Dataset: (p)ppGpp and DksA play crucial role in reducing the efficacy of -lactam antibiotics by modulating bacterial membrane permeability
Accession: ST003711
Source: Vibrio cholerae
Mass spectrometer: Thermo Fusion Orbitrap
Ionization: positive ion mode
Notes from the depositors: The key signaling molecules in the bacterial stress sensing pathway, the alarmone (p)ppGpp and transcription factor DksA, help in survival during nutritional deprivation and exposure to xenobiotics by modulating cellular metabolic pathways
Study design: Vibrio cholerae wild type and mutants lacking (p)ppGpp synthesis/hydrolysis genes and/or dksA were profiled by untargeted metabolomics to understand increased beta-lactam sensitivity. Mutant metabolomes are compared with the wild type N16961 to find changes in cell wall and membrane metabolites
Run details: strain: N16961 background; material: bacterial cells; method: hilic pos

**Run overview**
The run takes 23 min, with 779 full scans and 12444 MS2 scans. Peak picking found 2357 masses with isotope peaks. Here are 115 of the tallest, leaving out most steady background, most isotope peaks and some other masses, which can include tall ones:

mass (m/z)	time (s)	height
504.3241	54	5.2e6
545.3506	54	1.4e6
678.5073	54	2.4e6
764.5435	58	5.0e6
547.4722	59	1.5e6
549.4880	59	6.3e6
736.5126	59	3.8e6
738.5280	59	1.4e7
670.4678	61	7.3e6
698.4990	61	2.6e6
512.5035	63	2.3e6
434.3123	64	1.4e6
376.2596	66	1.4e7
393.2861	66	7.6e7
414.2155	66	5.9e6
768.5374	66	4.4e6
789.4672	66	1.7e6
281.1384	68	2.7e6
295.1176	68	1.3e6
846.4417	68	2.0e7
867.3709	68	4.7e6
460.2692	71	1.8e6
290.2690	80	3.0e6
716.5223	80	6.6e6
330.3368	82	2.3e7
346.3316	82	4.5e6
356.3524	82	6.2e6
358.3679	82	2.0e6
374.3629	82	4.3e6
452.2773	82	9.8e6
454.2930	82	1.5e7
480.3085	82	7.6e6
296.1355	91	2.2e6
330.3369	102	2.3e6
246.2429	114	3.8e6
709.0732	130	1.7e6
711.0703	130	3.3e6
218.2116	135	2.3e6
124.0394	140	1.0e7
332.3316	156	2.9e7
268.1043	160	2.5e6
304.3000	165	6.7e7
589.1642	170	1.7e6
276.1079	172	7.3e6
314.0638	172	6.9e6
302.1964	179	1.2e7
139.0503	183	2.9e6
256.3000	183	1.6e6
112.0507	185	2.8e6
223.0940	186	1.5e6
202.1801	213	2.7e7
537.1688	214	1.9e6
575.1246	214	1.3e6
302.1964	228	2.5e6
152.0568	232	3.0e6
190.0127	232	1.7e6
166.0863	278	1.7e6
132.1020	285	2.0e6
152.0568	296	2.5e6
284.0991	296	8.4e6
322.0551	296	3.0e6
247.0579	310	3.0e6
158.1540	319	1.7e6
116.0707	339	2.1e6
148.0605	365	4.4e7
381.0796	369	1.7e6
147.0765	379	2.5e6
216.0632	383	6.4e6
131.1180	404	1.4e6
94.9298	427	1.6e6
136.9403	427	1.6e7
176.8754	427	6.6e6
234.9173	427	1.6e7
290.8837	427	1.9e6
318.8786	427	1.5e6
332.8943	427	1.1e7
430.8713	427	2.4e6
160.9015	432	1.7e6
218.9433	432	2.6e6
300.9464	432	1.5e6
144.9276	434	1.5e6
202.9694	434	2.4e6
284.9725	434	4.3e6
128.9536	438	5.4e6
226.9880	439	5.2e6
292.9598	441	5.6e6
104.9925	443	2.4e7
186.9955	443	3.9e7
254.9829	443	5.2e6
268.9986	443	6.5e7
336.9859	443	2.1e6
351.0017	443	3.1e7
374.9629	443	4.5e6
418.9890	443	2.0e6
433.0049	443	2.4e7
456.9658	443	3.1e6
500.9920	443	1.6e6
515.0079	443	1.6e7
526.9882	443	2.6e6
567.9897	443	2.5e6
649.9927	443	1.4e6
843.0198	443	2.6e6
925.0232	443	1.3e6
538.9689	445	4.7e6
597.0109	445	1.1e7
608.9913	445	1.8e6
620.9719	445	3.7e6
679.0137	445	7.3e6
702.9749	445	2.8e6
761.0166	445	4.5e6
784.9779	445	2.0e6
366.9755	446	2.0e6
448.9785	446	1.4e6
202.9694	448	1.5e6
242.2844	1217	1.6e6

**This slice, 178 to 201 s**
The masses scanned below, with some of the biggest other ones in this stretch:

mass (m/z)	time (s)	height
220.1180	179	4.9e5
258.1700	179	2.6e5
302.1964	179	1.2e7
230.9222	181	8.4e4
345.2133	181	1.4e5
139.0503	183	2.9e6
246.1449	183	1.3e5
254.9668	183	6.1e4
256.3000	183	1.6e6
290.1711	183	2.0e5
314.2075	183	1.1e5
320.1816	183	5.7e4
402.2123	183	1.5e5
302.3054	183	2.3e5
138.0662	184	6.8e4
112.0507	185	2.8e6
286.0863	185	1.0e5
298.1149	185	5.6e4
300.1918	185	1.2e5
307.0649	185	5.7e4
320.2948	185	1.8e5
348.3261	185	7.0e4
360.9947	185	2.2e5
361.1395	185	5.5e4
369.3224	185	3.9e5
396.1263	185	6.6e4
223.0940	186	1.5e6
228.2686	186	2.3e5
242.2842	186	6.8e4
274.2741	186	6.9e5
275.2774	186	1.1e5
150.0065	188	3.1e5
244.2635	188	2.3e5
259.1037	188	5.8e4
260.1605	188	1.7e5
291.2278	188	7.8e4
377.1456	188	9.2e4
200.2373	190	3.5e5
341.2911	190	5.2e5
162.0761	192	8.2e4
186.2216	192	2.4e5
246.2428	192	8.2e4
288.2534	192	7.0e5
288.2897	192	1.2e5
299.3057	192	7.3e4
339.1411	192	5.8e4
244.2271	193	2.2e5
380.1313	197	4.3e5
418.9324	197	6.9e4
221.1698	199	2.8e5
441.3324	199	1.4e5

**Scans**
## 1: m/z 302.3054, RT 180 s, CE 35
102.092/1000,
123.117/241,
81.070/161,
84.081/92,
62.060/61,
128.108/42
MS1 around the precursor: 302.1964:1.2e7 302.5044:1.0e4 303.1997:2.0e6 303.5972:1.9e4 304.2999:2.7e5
Composition C18H40NO2+; not identified further. Confidence 1.00.
Peaks:
  123.117 = C9H15+
  81.070 = C6H9+

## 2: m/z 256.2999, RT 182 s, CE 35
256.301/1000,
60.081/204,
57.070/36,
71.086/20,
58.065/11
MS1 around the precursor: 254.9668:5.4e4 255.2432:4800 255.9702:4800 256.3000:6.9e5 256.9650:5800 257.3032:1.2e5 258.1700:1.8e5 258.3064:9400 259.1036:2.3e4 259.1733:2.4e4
Formula C17H38N, ion [M]+. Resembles Trimethyltetradecylammonium (C(CCCCCCCC)CCCCC[N+](C)(C)C) but not peak for peak; possibly an isomer. Chain isomers are possible.
Peaks:
  256.301 = C17H38N+ precursor
  71.086 = C5H11+
  60.081 = C3H10N+
  58.065 = C3H8N+
  57.070 = C4H9+

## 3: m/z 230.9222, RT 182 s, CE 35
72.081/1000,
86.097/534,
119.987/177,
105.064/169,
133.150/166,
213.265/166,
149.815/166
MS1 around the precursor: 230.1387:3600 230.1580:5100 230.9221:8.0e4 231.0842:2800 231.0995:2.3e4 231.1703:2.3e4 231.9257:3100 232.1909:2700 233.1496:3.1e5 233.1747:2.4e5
Formula: undetermined. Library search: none.

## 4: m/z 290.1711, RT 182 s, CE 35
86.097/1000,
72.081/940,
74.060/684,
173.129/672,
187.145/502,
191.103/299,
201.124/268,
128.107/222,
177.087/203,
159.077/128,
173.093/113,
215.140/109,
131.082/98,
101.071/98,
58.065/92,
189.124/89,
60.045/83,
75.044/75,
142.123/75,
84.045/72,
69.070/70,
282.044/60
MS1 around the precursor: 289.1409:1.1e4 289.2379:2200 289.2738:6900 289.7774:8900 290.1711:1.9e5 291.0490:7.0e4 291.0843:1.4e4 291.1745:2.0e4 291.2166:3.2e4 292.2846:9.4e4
Likely formula C12H23N3O5 ([M+H]+, ion C12H24N3O5+). Confidence 0.91.
Peaks:
  215.140 = C10H19N2O3+ loss of C2H5NO2
  201.124 = C9H17N2O3+ loss of C3H7NO2
  191.103 = C7H15N2O4+ loss of C5H9NO
  189.124 = C8H17N2O3+
  187.145 = C9H19N2O2+
  177.087 = C6H13N2O4+
  173.129 = C8H17N2O2+
  173.093 = C7H13N2O3+
  159.077 = C6H11N2O3+
  142.123 = C8H16NO+
  131.082 = C5H11N2O2+
  128.107 = C7H14NO+
  101.071 = C4H9N2O+
  86.097 = C5H12N+
  84.045 = C4H6NO+
  75.044 = C3H7O2+
  74.060 = C3H8NO+
  72.081 = C4H10N+
  69.070 = C5H9+
  60.045 = C2H6NO+
  58.065 = C3H8N+
Ranked candidates for C12H23N3O5 [M+H]+:
  Gly-Thr-Ile, CCC(C)C(NC(=O)C(NC(=O)CN)C(C)O)C(=O)O (0.08)
  Ser-Ala-Ile, CCC(C)C(NC(=O)C(C)NC(=O)C(N)CO)C(=O)O (0.04)
  Gly-Ile-Thr, CCC(C)C(NC(=O)CN)C(=O)NC(C(=O)O)C(C)O (0.04)
  something else (0.84)

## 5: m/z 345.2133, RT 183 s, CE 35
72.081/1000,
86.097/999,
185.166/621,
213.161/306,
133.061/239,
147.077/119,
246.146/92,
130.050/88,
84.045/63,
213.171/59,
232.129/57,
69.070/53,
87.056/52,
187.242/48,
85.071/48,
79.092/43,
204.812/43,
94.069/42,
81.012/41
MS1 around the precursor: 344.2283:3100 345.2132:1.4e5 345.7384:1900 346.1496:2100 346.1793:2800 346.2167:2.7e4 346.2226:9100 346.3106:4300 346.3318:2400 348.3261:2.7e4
Likely formula C15H28N4O5 ([M+H]+, ion C15H29N4O5+). Confidence 0.97. Likely class: Polypeptides.
Peaks:
  246.146 = C10H20N3O4+ loss of C5H9NO
  232.129 = C9H18N3O4+
  213.161 = C11H21N2O2+
  185.166 = C10H21N2O+
  147.077 = C5H11N2O3+
  133.061 = C4H9N2O3+
  130.050 = C5H8NO3+
  87.056 = C3H7N2O+
  86.097 = C5H12N+
  84.045 = C4H6NO+
  72.081 = C4H10N+
  69.070 = C5H9+
Ranked candidates for C15H28N4O5 [M+H]+:
  Val-Leu-Asn, CC(C)CC(NC(=O)C(N)C(C)C)C(=O)NC(CC(N)=O)C(=O)O (0.21)
  Val-Ile-Asn, CCC(C)C(NC(=O)C(N)C(C)C)C(=O)NC(CC(N)=O)C(=O)O (0.08)
  something else (0.71)

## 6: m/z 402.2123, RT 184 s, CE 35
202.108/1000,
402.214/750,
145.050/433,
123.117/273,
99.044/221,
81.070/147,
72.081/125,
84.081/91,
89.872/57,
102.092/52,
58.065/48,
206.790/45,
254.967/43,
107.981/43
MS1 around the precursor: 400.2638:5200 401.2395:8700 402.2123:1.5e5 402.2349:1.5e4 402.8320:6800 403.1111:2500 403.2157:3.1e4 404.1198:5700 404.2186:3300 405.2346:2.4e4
Composition C19H32NO8+; not identified further. Confidence 0.98.
Peaks:
  402.214 = C19H32NO8+ precursor
  202.108 = C9H16NO4+
  145.050 = C6H9O4+
  123.117 = C9H15+
  102.092 = C5H12NO+
  99.044 = C5H7O2+
  84.081 = C5H10N+
  81.070 = C6H9+
  72.081 = C4H10N+
  58.065 = C3H8N+

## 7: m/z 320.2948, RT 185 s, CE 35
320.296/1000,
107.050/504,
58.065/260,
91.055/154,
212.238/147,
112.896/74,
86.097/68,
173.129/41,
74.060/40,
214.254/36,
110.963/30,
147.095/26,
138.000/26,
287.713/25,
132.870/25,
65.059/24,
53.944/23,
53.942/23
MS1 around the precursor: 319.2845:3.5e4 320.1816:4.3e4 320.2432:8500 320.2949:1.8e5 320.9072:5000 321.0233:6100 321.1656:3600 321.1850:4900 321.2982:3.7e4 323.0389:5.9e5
Likely formula C21H38NO ([M]+, ion C21H38NO+). Confidence 0.80.
Peaks:
  320.296 = C21H38NO+ precursor
  214.254 = C14H32N+
  212.238 = C14H30N+
  107.050 = C7H7O+
  91.055 = C7H7+
  86.097 = C5H12N+
  74.060 = C3H8NO+
  58.065 = C3H8N+
Ranked candidates for C21H38NO [M]+:
  dodecyl-[(3-hydroxyphenyl)methyl]-dimethylazanium, CCCCCCCCCCCC[N+](C)(C)Cc1cccc(O)c1 (0.28)
  CCCCCCCCCCCC[N+](C)(C)C(O)c1ccccc1 (in silico) (0.12)
  something else (0.60)

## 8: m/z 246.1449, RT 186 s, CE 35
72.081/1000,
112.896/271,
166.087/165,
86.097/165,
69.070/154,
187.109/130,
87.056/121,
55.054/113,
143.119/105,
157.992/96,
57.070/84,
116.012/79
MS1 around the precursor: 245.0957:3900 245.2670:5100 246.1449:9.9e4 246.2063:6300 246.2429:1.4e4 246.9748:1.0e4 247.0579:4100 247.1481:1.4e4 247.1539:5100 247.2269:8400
Likely formula C10H19N3O4 ([M+H]+, ion C10H20N3O4+). Confidence 0.95. Likely class: Carboxylic acids and derivatives.
Peaks:
  187.109 = C8H15N2O3+ loss of C2H5NO
  166.087 = C9H12NO2+
  143.119 = C7H15N2O+
  87.056 = C3H7N2O+
  86.097 = C5H12N+
  72.081 = C4H10N+
  69.070 = C5H9+
  57.070 = C4H9+
  55.054 = C4H7+

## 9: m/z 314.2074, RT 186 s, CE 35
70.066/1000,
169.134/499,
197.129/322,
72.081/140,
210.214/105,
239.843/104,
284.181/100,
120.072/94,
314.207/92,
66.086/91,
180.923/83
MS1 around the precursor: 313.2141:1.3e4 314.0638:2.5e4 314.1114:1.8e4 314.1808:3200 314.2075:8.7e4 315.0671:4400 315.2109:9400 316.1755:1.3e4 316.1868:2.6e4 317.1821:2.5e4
Likely Pro-Val-Val, CC(C)C(NC(=O)C(NC(=O)C1CCCN1)C(C)C)C(=O)O or a close isomer (C15H27N3O4, [M+H]+). Confidence 0.72.
Peaks:
  314.207 = C15H28N3O4+ precursor
  197.129 = C10H17N2O2+
  169.134 = C9H17N2O+
  72.081 = C4H10N+
  70.066 = C4H8N+

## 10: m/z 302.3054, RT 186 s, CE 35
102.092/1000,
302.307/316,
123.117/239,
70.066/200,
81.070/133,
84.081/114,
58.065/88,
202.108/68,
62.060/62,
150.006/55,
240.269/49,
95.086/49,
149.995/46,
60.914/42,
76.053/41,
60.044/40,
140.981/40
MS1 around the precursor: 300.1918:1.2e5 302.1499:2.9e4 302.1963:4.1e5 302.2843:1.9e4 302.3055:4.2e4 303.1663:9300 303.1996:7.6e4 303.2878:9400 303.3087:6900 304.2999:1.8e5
Composition C18H40NO2+; not identified further. Confidence 0.97.
Peaks:
  302.307 = C18H40NO2+ precursor
  240.269 = C16H34N+ loss of C2H6O2
  123.117 = C9H15+
  95.086 = C7H11+
  81.070 = C6H9+

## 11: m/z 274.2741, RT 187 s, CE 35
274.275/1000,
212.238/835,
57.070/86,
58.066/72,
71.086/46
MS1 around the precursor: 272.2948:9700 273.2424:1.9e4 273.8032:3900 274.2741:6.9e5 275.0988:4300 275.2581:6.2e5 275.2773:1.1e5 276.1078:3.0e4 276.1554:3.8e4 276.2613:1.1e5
Composition C16H36NO2+; not identified further. Confidence 1.00.
Peaks:
  274.275 = C16H36NO2+ precursor
  212.238 = C14H30N+ loss of C2H6O2
  71.086 = C5H11+
  58.066 = C3H8N+
  57.070 = C4H9+

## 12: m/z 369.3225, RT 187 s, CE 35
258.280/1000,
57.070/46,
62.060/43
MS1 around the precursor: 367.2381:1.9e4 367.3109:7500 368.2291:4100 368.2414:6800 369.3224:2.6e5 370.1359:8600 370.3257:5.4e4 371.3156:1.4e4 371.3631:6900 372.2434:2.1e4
C20H41N4O2+ fits the precursor's mass; [M+H]+ of C20H40N4O2. Structure not assigned.
Peaks:
  258.280 = C16H36NO+
  62.060 = C2H8NO+
  57.070 = C4H9+

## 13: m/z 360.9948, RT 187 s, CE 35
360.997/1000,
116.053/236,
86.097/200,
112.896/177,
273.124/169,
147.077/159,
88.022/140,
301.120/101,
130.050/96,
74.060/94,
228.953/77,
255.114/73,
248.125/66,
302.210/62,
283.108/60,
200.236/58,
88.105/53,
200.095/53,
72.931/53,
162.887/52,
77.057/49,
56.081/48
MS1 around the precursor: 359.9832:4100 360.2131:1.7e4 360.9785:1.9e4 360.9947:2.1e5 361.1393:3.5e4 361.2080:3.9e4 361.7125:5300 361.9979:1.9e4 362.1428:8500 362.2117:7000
Precursor loses C5H8O4 to 228.953. Formula: undetermined. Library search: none.

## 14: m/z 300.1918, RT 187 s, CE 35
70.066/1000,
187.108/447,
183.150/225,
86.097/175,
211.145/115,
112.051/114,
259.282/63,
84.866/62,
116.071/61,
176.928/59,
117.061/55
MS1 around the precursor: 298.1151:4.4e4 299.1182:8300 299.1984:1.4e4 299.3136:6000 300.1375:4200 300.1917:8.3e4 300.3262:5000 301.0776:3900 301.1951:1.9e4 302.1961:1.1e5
Likely formula C14H25N3O4 ([M+H]+, ion C14H26N3O4+). Confidence 0.97.
Peaks:
  211.145 = C11H19N2O2+ loss of C3H7NO2
  187.108 = C8H15N2O3+
  183.150 = C10H19N2O+
  116.071 = C5H10NO2+
  112.051 = C4H6N3O+
  86.097 = C5H12N+
  70.066 = C4H8N+
Ranked candidates for C14H25N3O4 [M+H]+:
  Ile-Pro-Ala, CCC(C)C(N)C(=O)N1CCCC1C(=O)NC(C)C(=O)O (0.16)
  Leu-Pro-Ala, CC(C)CC(N)C(=O)N1CCCC1C(=O)NC(C)C(=O)O (0.11)
  something else (0.73)

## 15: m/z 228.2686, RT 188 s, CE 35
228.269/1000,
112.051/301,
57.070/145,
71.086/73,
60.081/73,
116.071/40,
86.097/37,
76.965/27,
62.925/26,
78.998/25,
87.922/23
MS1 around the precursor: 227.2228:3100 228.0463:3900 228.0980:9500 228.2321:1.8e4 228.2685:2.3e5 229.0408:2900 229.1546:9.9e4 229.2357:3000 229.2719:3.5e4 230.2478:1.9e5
Tentative composition C15H34N+.

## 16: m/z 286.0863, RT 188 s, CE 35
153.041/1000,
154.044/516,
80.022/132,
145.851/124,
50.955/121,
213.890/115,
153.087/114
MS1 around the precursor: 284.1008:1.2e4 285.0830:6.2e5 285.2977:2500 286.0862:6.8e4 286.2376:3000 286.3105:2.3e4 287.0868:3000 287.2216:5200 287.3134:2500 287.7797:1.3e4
Likely formula C10H12N4O6 ([M+H]+, ion C10H13N4O6+). What was isolated is the M+1 isotope of that ion. Confidence 0.86.

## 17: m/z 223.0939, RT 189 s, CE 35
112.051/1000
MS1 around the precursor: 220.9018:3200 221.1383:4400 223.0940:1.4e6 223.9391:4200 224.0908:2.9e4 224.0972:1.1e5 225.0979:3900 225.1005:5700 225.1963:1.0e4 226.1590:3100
Composition C8H11N6O2+; not identified further. Confidence 1.00.
Peaks:
  112.051 = C4H6N3O+

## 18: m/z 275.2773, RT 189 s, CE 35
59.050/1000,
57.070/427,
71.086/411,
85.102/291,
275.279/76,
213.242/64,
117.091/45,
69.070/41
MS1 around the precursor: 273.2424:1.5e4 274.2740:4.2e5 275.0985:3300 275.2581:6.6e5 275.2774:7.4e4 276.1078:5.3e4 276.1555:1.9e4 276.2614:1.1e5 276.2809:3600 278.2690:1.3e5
Composition C16H36NO2+; not identified further. What was isolated is the M+1 isotope of that ion. Confidence 0.93. The spectrum may be mixed.

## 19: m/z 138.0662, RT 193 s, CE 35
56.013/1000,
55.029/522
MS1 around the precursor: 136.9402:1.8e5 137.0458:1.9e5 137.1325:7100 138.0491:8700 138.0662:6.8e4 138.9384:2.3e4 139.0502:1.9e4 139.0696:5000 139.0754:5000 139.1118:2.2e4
Composition C6H8N3O+; not identified further. This scan alone may not settle the call. Confidence 0.96.
Peaks:
  56.013 = C2H2NO+ loss of C4H6N2
  55.029 = C2H3N2+ loss of C4H5NO

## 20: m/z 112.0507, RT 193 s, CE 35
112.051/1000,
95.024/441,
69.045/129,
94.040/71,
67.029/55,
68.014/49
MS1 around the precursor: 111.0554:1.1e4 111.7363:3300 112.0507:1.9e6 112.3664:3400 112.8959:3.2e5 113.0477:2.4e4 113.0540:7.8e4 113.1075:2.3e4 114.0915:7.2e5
Comes out with scan 17, whose fragments include this mass, so it may be a piece broken off in the ion source. From this scan alone: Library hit: Cytosine; C4H5N3O; [M+H]+; c1cc(=N)[nH]c(O)n1.
Peaks:
  112.051 = C4H6N3O+ precursor
  95.024 = C4H3N2O+ loss of NH3
  94.040 = C4H4N3+ loss of H2O
  69.045 = C3H5N2+ loss of HNCO
  68.014 = C3H2NO+ loss of CH4N2
  67.029 = C3H3N2+ loss of CH3NO

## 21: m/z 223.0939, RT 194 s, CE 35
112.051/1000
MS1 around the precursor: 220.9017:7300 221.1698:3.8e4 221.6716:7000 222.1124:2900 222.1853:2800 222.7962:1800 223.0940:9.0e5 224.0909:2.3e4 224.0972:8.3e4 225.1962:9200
Appears at about the same time as scan 20, and together they fit one molecule, C4H5N3O, as [M+H]+ there and [2M+H]+ here. That would make the ion C8H11N6O2+.
Peaks:
  112.051 = C4H6N3O+

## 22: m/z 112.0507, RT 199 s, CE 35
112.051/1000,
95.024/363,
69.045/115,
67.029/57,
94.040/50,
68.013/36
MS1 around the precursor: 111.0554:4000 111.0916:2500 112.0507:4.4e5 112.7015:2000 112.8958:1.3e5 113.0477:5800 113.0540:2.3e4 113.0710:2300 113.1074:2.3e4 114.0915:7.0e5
Elutes with scan 17, whose fragments include this mass, so it may be a piece broken off in the ion source. Going by this scan only: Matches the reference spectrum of Cytosine. Formula C4H5N3O, ion [M+H]+, structure N=c1ccnc(O)[nH]1.
Peaks:
  112.051 = C4H6N3O+ precursor
  95.024 = C4H3N2O+ loss of NH3
  94.040 = C4H4N3+ loss of H2O
  69.045 = C3H5N2+ loss of HNCO
  68.013 = C3H2NO+ loss of CH4N2
  67.029 = C3H3N2+ loss of CH3NO

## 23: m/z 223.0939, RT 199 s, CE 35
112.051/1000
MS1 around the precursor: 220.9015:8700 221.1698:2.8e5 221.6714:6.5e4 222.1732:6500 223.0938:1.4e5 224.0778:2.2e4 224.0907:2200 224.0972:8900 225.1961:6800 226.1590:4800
Elutes with scan 20, and the two masses fit one molecule, C4H5N3O, as [M+H]+ there and [2M+H]+ here. That would make the ion C8H11N6O2+.
Peaks:
  112.051 = C4H6N3O+

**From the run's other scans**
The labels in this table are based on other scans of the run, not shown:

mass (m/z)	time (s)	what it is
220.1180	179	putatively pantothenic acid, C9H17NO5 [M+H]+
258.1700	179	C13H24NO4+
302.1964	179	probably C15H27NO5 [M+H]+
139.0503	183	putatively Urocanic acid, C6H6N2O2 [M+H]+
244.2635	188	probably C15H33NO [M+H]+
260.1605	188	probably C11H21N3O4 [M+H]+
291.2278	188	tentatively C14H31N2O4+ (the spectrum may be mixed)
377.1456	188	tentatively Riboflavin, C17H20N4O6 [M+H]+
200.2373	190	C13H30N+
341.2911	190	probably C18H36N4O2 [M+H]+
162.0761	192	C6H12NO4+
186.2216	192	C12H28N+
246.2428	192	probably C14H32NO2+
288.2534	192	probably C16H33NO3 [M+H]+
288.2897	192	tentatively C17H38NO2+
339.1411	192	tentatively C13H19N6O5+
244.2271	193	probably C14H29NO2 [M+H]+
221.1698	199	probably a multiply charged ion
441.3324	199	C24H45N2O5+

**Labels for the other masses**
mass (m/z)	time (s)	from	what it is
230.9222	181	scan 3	unassigned
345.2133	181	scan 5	probably C15H28N4O5 [M+H]+
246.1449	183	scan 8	probably C10H19N3O4 [M+H]+
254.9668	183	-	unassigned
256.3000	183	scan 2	tentatively Trimethyltetradecylammonium or an isomer, C17H38N [M]+, usually a lab contaminant
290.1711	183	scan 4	probably C12H23N3O5 [M+H]+
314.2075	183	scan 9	likely Pro-Val-Val or an isomer, C15H27N3O4 [M+H]+
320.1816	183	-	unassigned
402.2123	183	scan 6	C19H32NO8+
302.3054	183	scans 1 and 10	C18H40NO2+
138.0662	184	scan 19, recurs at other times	probably C6H8N3O+ (perhaps background, or a peak's tail)
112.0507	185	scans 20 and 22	putatively Cytosine, C4H5N3O [M+H]+
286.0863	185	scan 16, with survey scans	probably an isotope peak of 285.0830
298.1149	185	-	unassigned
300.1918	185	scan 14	probably C14H25N3O4 [M+H]+
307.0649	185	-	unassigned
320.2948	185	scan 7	probably C21H38NO [M]+
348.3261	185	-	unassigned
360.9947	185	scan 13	unassigned
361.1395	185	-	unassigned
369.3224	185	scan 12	probably C20H40N4O2 [M+H]+
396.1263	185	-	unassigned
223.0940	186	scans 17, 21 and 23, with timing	probably [2M+H]+ of the molecule that gives 112.0507 (putatively Cytosine)
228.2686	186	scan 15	tentatively C15H34N+
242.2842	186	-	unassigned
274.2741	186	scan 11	C16H36NO2+
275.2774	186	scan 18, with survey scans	probably an isotope peak of 274.2741
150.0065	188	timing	probably [M+K]+ of the molecule that gives 112.0507 (putatively Cytosine)
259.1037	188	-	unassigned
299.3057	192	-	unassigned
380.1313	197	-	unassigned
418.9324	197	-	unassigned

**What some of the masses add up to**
- At 185 s, 3 masses probably come from one molecule, putatively Cytosine (C4H5N3O): 112.0507 [M+H]+, 150.0065 [M+K]+ and 223.0940 [2M+H]+.